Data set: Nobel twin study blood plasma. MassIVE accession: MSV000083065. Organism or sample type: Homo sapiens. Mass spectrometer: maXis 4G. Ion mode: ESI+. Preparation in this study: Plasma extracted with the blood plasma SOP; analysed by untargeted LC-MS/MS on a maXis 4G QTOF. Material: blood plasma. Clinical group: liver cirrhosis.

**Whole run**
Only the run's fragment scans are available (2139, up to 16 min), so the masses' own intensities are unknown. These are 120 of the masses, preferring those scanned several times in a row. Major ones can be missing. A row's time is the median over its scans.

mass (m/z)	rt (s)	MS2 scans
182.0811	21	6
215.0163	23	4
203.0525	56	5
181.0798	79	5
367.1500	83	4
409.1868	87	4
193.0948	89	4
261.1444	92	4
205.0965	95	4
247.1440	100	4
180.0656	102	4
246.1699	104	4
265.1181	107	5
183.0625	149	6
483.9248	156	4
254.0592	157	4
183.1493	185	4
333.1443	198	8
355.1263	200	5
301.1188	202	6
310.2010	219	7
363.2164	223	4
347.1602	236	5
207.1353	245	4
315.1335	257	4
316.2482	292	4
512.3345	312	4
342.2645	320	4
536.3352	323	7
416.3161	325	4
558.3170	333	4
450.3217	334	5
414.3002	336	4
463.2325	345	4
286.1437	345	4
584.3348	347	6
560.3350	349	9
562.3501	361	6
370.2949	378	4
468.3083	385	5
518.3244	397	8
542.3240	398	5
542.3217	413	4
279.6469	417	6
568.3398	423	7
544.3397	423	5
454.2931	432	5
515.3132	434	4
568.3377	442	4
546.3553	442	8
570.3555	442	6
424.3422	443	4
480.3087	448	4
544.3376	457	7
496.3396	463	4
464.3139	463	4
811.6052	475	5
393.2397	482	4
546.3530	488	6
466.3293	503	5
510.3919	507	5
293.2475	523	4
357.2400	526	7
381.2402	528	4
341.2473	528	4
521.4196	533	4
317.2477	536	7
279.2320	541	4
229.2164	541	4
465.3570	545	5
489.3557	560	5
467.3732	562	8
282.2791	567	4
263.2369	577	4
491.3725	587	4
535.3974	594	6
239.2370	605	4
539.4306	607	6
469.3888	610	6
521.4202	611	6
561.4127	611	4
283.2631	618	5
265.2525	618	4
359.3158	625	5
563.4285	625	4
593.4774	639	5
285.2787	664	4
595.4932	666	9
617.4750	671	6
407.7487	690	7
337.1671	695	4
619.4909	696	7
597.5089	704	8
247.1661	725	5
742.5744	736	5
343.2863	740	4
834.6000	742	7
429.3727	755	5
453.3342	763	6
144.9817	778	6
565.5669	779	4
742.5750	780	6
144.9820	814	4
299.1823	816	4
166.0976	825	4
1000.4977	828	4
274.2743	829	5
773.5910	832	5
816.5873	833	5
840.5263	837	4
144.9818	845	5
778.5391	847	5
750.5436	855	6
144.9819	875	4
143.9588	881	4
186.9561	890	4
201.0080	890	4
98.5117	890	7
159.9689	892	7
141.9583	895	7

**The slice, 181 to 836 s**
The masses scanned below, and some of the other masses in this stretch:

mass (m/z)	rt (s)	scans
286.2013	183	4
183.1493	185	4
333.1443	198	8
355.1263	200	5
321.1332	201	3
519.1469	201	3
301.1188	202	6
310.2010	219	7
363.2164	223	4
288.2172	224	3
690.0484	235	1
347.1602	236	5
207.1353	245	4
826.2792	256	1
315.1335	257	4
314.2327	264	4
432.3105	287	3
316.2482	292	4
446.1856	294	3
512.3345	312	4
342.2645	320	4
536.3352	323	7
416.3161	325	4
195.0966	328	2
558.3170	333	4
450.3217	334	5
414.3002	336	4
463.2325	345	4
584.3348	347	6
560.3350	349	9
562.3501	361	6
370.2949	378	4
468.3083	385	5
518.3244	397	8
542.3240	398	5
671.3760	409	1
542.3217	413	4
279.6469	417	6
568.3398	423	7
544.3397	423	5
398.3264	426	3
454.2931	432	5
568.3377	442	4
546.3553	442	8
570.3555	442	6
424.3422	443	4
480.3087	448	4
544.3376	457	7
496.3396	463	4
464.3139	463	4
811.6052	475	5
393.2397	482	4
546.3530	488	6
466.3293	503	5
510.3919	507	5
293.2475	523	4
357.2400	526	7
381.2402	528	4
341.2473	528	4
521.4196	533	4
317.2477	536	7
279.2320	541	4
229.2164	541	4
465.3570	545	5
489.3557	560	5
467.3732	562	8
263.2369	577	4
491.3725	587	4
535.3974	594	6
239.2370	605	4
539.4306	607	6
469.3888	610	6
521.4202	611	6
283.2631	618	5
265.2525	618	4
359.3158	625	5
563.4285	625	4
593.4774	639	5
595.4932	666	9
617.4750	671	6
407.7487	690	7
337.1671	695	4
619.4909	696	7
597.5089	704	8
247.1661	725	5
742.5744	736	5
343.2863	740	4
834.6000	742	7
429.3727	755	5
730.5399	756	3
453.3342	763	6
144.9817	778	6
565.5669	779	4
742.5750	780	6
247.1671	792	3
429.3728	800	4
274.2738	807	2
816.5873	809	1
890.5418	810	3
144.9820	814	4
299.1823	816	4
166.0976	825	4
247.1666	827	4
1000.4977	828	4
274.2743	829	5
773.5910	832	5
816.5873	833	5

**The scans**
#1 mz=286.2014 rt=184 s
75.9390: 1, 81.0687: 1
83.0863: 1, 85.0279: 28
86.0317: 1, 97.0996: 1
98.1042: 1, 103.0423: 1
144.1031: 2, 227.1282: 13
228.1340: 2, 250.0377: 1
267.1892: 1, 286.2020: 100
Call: The ion is C15H28NO4+. Class: Fatty Acyls.
Peaks: 85.0279 C4H5O2+ | 286.2020 C15H28NO4+ precursor

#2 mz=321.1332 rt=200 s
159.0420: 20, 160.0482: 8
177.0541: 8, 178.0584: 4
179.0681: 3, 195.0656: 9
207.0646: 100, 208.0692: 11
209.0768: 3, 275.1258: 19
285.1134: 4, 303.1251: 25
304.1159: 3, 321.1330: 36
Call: Neutral formula C17H20O6 ([M+H]+); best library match mycophenolic acid, SMILES COc1c(C)c2c(c(O)c1CC=C(C)CCC(=O)O)C(=O)OC2.
Peaks: 177.0541 C10H9O3+ | 195.0656 C10H11O4+ (piece *c1c(O)c2c(c(C)c1OC)COC2=O) | 207.0646 C11H11O4+ (piece *Cc1c(O)c2c(c(C)c1OC)COC2=O)

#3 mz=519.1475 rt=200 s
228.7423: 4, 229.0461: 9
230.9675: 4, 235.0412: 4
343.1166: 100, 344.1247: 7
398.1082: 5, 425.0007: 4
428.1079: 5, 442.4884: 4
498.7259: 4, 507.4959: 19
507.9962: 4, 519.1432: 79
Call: Likely formula C23H28O12 ([M+Na]+, ion C23H28NaO12+).
Peaks: 229.0461 C11H10NaO4+ | 343.1166 C19H19O6+ | 519.1432 C23H28NaO12+ precursor
Structure candidates for C23H28O12 [M+Na]+, most likely first: mycophenolic acid acyl glucuronide, COc1c(C)c2c(c(O)c1CC=C(C)CCC(=O)OC1OC(C(=O)O)C(O)C(O)C1O)C(=O)OC2, p=0.46 | mycophenolic acid glucuronide, COc1c(C)c2c(c(OC3OC(C(=O)O)C(O)C(O)C3O)c1CC=C(C)CCC(=O)O)C(=O)OC2, p=0.13 | none of these, p=0.41

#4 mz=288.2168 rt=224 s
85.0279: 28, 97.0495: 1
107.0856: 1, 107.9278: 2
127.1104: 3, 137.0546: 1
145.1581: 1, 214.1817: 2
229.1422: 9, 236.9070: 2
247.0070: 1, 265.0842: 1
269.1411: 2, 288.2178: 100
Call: The ion is C15H30NO4+. Class: Fatty Acyls.
Peaks: 85.0279 C4H5O2+ | 107.0856 C8H11+ | 127.1104 C8H15O+ | 145.1581 C9H21O+ | 229.1422 C12H21O4+ | 288.2178 C15H30NO4+ precursor

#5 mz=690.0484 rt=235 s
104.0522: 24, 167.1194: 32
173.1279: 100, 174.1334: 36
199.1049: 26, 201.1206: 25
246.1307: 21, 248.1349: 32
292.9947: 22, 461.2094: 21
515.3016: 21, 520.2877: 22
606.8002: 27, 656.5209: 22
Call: Low-mass fragments fit 173.1279 C8H17N2O2+.

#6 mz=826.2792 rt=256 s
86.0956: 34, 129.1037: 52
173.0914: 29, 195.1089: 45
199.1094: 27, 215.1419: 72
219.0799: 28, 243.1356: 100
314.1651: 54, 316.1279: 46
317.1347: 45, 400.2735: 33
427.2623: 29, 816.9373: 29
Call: Low-mass fragments fit 173.0914 C7H13N2O3+.

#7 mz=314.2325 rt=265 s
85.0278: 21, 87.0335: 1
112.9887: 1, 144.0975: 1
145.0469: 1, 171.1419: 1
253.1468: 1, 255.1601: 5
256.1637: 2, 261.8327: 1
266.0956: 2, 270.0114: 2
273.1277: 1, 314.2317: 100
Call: The ion is C17H32NO4+. Class: Fatty Acyls.
Peaks: 85.0278 C4H5O2+ | 314.2317 C17H32NO4+ precursor

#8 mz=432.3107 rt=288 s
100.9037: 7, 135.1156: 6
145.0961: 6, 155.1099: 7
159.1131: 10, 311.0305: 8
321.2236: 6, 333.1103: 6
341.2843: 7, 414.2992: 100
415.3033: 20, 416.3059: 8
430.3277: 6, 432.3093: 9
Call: The ion is C26H42NO4+.
Peaks: 135.1156 C10H15+ | 414.2992 C26H40NO3+ | 432.3093 C26H42NO4+ precursor

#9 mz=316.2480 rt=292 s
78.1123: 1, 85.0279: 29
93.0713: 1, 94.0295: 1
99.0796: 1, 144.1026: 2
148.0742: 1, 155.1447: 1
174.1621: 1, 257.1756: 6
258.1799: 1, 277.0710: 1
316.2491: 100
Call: Level 3: CAR 10:0 | C17H33NO4 | [M+H]+. The spectrum gives chain length, not branching or attachment site.
Peaks: 85.0279 C4H5O2+ | 316.2491 C17H34NO4+ precursor

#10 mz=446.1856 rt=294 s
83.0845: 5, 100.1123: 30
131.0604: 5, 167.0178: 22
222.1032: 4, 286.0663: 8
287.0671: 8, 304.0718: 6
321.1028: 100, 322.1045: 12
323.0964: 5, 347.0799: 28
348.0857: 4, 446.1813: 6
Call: Likely formula C21H27N5O4S ([M+H]+, ion C21H28N5O4S+). Class: Benzene and substituted derivatives.
Peaks: 83.0845 C6H11+ | 100.1123 C6H14N+ | 131.0604 C8H7N2+ | 321.1028 C16H19NO4S+• | 347.0799 C15H15N4O4S+ | 446.1813 C21H28N5O4S+ precursor

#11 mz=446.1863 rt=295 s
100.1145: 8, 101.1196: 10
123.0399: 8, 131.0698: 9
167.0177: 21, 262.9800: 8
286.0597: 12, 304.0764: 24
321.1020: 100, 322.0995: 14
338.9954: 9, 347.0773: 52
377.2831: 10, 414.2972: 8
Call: Likely formula C21H27N5O4S ([M+H]+, ion C21H28N5O4S+). Class: Benzene and substituted derivatives.
Peaks: 123.0399 C2H7N2O4+ | 131.0698 C6H11O3+ | 286.0597 C9H12N5O4S+ | 304.0764 C16H16O4S+• | 321.1020 C16H19NO4S+• | 322.0995 C18H16N3OS+
Structure candidates for C21H27N5O4S [M+H]+, most likely first: Cc1cncc(C(=O)NCCc2ccc(S(=O)(=O)NC(=O)NC3CCCCC3)cc2)n1, p=0.10 | none of these, p=0.90

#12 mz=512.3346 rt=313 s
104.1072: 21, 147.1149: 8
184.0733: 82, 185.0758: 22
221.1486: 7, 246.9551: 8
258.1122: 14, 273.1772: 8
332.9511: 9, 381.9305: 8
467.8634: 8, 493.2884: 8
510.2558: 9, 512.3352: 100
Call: The ion is C24H51NO8P+. Class: Glycerophospholipids.
Peaks: 104.1072 C5H14NO+ | 184.0733 C5H15NO4P+ | 512.3352 C24H51NO8P+ precursor

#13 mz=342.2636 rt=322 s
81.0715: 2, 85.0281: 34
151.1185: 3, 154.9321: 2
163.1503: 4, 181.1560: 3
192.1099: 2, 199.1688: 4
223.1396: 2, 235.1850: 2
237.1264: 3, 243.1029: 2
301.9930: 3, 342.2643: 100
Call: The ion is C19H36NO4+. Class: Fatty Acyls.
Peaks: 85.0281 C4H5O2+ | 199.1688 C12H23O2+ | 342.2643 C19H36NO4+ precursor

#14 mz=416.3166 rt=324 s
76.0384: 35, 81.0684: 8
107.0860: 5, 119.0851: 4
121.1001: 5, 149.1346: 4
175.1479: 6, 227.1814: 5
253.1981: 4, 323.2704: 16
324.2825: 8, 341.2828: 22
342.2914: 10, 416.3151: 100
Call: The ion is C26H42NO3+. Class: Steroids and steroid derivatives.
Peaks: 76.0384 C2H6NO2+ | 107.0860 C8H11+ | 119.0851 C9H11+ | 121.1001 C9H13+ | 175.1479 C13H19+ | 341.2828 C24H37O+ | 342.2914 C24H38O+• | 416.3151 C26H42NO3+ precursor

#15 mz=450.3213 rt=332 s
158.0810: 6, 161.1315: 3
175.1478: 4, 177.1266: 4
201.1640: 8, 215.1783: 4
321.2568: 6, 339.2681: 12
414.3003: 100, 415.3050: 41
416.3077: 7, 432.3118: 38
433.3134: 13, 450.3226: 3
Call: [M+H]+ of Glycoursodeoxycholic acid (C26H43NO5); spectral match. OC(=O)CNC(=O)CCC(C)C1CCC2C3C(O)CC4CC(O)CCC4(C)C3CCC12C.
Peaks: 158.0810 C7H12NO3+ (piece *C(C)CCC(=O)NCC(=O)O) | 161.1315 C12H17+ | 175.1478 C13H19+ | 177.1266 C12H17O+ | 201.1640 C15H21+ | 215.1783 C16H23+ | 321.2568 C24H33+ | 339.2681 C24H35O+ | 414.3003 C26H40NO3+ | 450.3226 C26H44NO5+ precursor

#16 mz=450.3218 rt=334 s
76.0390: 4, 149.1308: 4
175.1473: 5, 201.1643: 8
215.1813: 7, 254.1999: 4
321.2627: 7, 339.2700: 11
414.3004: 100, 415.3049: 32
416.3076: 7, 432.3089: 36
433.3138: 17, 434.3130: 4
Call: [M+H]+ of Glycoursodeoxycholic acid (C26H43NO5); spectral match. CC(CCC(=O)NCC(=O)O)C1CCC2C3C(O)CC4CC(O)CCC4(C)C3CCC12C.
Peaks: 175.1473 C13H19+ | 321.2627 C17H37O5+ | 414.3004 C26H40NO3+ | 432.3089 C26H42NO4+

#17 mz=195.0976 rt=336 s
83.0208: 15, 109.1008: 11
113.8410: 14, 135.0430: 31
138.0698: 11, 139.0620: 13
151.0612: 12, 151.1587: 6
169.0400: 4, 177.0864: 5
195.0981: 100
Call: Mass differences fit H2O to 177.0864. Low-mass fragments fit 151.0612 C6H7N4O+, 109.1008 C8H13+.

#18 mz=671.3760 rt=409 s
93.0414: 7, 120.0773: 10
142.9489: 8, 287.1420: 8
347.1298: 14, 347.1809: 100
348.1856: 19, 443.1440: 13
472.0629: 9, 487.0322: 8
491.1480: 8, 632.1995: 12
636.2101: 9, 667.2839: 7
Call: Best ion formula, uncertain: C36H56NaO10+.
Peaks: 287.1420 C21H19O+ | 347.1298 C13H24NaO9+ | 347.1809 C18H28NaO5+

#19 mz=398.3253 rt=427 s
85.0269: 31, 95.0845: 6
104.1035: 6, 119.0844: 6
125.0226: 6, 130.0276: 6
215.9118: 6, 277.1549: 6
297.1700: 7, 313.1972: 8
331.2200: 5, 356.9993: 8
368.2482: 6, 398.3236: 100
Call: The ion is C23H44NO4+. This scan alone may not settle the call.

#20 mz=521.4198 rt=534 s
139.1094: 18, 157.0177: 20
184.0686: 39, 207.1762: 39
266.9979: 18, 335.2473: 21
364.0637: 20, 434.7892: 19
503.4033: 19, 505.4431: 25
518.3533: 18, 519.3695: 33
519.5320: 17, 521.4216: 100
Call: Best ion formula, uncertain: C32H57O5+. This scan alone may not settle the call. Some main peaks are unassigned, so the spectrum may be mixed.

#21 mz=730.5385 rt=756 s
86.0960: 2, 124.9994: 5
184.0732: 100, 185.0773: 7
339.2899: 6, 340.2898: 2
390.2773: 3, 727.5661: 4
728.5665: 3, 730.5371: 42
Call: [M+H]+ of PC 32:2, C40H76NO8P (rule-based lipid annotation).
Peaks: 124.9994 C2H6O4P+ | 184.0732 C5H15NO4P+ | 730.5371 C40H77NO8P+ precursor

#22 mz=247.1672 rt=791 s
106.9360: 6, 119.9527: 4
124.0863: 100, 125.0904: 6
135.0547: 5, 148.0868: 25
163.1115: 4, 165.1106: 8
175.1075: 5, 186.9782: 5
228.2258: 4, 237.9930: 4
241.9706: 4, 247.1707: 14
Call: Best ion formula, uncertain: C12H19N6+. This scan alone may not settle the call.
Peaks: 124.0863 C6H10N3+ | 148.0868 C8H10N3+

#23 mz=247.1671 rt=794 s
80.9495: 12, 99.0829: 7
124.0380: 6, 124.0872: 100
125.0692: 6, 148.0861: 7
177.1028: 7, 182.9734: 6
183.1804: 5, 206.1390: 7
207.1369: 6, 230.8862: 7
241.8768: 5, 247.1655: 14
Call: Best ion formula, uncertain: C12H19N6+. This scan alone may not settle the call.
Peaks: 124.0872 C6H10N3+ | 148.0861 C8H10N3+ | 206.1390 C10H16N5+ | 247.1655 C12H19N6+ precursor

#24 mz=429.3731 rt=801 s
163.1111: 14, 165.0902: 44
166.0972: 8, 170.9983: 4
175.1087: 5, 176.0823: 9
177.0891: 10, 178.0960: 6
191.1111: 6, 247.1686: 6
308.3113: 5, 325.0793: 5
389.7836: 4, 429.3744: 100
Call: Tentative formulas, best first: C29H49O2+ 0.39. Low-mass fragments fit 166.0972 C8H12N3O+, 163.1111 C11H15O+.

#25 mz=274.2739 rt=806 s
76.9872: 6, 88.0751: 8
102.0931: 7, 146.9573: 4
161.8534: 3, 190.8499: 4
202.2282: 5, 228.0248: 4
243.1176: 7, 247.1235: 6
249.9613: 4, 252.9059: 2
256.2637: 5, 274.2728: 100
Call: The ion is C16H36NO2+.

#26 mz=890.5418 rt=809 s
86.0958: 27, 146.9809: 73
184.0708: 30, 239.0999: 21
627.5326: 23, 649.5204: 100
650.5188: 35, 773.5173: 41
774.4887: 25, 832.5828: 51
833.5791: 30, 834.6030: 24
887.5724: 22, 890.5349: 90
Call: Low-mass fragments fit 86.0958 C5H12N+.

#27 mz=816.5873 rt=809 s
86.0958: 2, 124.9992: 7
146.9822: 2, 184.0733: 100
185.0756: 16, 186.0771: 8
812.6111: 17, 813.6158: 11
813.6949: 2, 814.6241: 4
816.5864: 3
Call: Best ion formula, uncertain: C48H83NO7P+. This ion alone may not settle the call.
Peaks: 124.9992 C2H6O4P+ | 184.0733 C5H15NO4P+ | 816.5864 C48H83NO7P+ precursor

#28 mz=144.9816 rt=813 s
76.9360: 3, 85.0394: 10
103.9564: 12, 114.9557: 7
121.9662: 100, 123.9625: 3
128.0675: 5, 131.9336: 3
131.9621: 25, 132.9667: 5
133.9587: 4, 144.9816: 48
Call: Likely inorganic or metal-containing ion.

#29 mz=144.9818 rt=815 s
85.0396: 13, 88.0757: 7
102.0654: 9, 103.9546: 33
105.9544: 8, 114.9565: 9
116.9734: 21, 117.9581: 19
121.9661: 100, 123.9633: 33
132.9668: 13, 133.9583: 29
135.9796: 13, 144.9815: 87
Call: Likely inorganic or metal-containing ion.

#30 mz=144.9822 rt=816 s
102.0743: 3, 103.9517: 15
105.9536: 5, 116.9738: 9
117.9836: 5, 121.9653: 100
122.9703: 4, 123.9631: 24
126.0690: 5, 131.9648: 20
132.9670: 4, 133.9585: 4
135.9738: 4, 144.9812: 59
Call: Likely inorganic or metal-containing ion.

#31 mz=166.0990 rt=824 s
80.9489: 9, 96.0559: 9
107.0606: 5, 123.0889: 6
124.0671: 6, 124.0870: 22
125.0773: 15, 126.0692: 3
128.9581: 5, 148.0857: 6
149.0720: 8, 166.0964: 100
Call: Mass differences fit NH3 to 149.0720, C2H2O to 124.0870. Low-mass fragments fit 107.0606 C6H7N2+.

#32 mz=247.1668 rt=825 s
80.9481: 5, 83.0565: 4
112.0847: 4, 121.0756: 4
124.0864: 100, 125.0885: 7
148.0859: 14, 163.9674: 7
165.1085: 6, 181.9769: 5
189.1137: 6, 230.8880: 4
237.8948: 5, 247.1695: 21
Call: Best ion formula, uncertain: C12H19N6+. This scan alone may not settle the call.
Peaks: 121.0756 C7H9N2+ | 124.0864 C6H10N3+ | 148.0859 C8H10N3+ | 189.1137 C10H13N4+

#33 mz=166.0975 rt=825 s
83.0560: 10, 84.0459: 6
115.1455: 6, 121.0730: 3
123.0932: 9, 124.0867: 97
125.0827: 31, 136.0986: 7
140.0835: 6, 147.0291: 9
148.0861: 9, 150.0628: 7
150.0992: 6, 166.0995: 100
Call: Tentative formulas, best first: C8H12N3O+ 0.81. The first would be C8H11N3O as [M+H]+. If C8H12N3O+: assigned ions: 148.0861 C8H10N3+, 124.0867 C6H10N3+. Mass differences fit C2H2O to 124.0867.

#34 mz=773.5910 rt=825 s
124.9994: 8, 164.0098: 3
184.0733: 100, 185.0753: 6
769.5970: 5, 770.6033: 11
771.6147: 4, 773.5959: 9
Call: Best ion formula, uncertain: C43H83NO8P+.

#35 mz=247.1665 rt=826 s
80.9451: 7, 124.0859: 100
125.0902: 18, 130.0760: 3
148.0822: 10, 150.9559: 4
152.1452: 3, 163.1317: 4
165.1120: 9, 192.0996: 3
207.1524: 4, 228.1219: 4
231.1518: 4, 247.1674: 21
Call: The ion is C12H19N6+. This scan alone may not settle the call.
Peaks: 124.0859 C6H10N3+ | 165.1120 C8H13N4+ | 247.1674 C12H19N6+ precursor

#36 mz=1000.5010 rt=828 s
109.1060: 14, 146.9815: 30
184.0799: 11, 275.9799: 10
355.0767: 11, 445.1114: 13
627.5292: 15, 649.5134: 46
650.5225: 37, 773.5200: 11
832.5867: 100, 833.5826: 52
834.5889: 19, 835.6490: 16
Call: Not annotated.

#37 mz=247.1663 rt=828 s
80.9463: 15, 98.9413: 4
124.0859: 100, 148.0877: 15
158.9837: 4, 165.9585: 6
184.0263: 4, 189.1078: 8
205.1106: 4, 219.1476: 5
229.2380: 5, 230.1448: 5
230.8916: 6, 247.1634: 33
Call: Best ion formula, uncertain: C12H19N6+. This scan alone may not settle the call.
Peaks: 124.0859 C6H10N3+ | 247.1634 C12H19N6+ precursor

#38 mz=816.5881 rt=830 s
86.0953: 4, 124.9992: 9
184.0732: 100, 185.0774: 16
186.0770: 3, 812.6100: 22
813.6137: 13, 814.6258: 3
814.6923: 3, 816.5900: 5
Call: The ion is C46H84NNaO7P+. Class: Glycerophospholipids. This ion alone may not settle the call.

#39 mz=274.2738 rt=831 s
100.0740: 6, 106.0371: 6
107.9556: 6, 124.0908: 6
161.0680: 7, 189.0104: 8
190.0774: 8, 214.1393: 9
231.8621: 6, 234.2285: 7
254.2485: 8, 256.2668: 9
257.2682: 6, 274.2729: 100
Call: The ion is C16H36NO2+. This scan alone may not settle the call.

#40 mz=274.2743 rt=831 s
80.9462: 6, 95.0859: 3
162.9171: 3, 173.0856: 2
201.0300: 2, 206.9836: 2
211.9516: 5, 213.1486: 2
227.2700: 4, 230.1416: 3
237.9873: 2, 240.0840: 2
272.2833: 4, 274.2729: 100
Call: Best ion formula, uncertain: C16H36NO2+. This scan alone may not settle the call.

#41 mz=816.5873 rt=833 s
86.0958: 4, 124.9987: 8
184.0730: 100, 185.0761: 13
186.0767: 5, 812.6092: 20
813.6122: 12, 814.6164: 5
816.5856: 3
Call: The ion is C46H84NNaO7P+. Class: Glycerophospholipids. This ion alone may not settle the call.
Peaks: 86.0958 C5H12N+ | 816.5856 C46H84NNaO7P+ precursor

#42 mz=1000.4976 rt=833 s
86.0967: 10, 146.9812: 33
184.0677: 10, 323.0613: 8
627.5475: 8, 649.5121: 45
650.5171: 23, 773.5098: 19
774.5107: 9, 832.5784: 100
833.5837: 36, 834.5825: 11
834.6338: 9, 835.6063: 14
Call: Low-mass fragments fit 86.0967 C5H12N+.

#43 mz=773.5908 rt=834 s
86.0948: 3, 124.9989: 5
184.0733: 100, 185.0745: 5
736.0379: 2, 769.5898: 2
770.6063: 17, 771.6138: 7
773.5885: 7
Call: Best ion formula, uncertain: C43H83NO8P+.

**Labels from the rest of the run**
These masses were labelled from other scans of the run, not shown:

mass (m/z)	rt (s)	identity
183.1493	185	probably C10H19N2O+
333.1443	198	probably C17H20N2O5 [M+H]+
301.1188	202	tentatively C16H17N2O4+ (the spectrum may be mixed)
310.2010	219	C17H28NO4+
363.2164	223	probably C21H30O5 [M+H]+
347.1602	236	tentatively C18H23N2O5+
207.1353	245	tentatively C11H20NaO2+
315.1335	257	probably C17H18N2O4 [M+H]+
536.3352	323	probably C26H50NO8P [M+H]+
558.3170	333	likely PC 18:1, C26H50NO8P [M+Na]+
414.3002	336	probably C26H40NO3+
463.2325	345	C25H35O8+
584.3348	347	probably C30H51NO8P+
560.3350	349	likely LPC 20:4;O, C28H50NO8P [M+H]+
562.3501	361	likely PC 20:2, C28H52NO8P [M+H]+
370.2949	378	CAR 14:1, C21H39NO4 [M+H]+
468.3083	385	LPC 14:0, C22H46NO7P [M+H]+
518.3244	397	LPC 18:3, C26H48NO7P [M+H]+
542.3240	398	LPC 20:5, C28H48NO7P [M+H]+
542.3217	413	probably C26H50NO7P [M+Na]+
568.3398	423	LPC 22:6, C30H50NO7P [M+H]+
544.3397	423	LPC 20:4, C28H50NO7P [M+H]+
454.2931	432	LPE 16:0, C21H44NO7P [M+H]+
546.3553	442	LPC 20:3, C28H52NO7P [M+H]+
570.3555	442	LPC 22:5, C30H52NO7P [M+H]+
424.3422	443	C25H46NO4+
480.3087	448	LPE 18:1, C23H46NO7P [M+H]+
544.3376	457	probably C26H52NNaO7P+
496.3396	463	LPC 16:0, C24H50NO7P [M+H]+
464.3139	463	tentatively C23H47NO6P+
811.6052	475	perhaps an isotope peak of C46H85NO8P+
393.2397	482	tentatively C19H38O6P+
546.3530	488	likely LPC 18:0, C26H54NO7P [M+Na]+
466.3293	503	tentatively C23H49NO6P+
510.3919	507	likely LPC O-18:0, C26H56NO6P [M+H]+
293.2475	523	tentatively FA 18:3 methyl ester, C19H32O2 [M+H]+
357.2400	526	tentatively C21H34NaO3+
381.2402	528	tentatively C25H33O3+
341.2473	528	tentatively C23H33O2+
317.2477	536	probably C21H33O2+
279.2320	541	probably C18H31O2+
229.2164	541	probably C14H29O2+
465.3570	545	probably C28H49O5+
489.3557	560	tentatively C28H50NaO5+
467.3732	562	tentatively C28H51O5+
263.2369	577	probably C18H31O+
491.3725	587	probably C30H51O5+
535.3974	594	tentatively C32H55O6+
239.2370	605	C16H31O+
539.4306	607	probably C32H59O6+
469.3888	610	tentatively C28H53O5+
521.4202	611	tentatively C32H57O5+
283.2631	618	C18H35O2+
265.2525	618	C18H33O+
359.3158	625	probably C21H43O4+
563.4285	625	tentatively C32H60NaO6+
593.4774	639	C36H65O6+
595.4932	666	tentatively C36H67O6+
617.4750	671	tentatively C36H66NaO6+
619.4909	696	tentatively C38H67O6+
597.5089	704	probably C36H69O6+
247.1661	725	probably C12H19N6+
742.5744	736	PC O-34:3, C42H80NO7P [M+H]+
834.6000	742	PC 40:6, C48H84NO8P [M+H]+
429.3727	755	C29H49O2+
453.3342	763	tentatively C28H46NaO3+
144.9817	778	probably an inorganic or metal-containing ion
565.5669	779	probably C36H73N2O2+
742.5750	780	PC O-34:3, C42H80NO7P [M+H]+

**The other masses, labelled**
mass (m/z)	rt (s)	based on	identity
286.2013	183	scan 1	C15H28NO4+
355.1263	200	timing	probably [M+Na]+ of the molecule that gives 333.1443 (C17H20N2O5)
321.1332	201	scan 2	putatively mycophenolic acid, C17H20O6 [M+H]+
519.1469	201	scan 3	probably C23H28O12 [M+Na]+
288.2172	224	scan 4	C15H30NO4+
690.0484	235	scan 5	unlabelled
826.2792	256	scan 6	unlabelled
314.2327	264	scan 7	C17H32NO4+
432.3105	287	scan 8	C26H42NO4+
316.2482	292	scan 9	CAR 10:0, C17H33NO4 [M+H]+
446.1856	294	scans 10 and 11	probably C21H27N5O4S [M+H]+
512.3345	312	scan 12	C24H51NO8P+
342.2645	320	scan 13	C19H36NO4+
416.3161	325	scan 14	C26H42NO3+
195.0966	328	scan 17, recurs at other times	unlabelled (perhaps background, or a peak's tail)
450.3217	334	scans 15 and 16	putatively Glycoursodeoxycholic acid, C26H43NO5 [M+H]+
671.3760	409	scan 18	tentatively C36H56NaO10+
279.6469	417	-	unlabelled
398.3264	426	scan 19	probably C23H44NO4+
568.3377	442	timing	probably [M+Na]+ of the molecule that gives 546.3553 (LPC 20:3)
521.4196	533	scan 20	tentatively C32H57O5+ (the spectrum may be mixed)
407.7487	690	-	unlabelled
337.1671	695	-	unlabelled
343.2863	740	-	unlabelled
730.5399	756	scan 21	PC 32:2, C40H76NO8P [M+H]+
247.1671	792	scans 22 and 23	tentatively C12H19N6+
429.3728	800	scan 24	unlabelled
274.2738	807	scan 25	probably C16H36NO2+
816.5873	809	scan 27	tentatively C48H83NO7P+
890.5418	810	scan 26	unlabelled
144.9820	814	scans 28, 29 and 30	probably an inorganic or metal-containing ion
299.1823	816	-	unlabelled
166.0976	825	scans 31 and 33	unlabelled
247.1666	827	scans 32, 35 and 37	tentatively C12H19N6+
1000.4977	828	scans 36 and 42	unlabelled
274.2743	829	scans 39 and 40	probably C16H36NO2+
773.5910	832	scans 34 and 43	perhaps an isotope peak of C43H83NO8P+
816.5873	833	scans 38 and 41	probably C46H84NNaO7P+

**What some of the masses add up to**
- At 198 s, 2 masses probably come from one molecule, C17H20N2O5: 333.1443 [M+H]+ and 355.1263 [M+Na]+.
- At 442 s, 2 masses probably come from one molecule, LPC 20:3 (C28H52NO7P): 546.3553 [M+H]+ and 568.3377 [M+Na]+.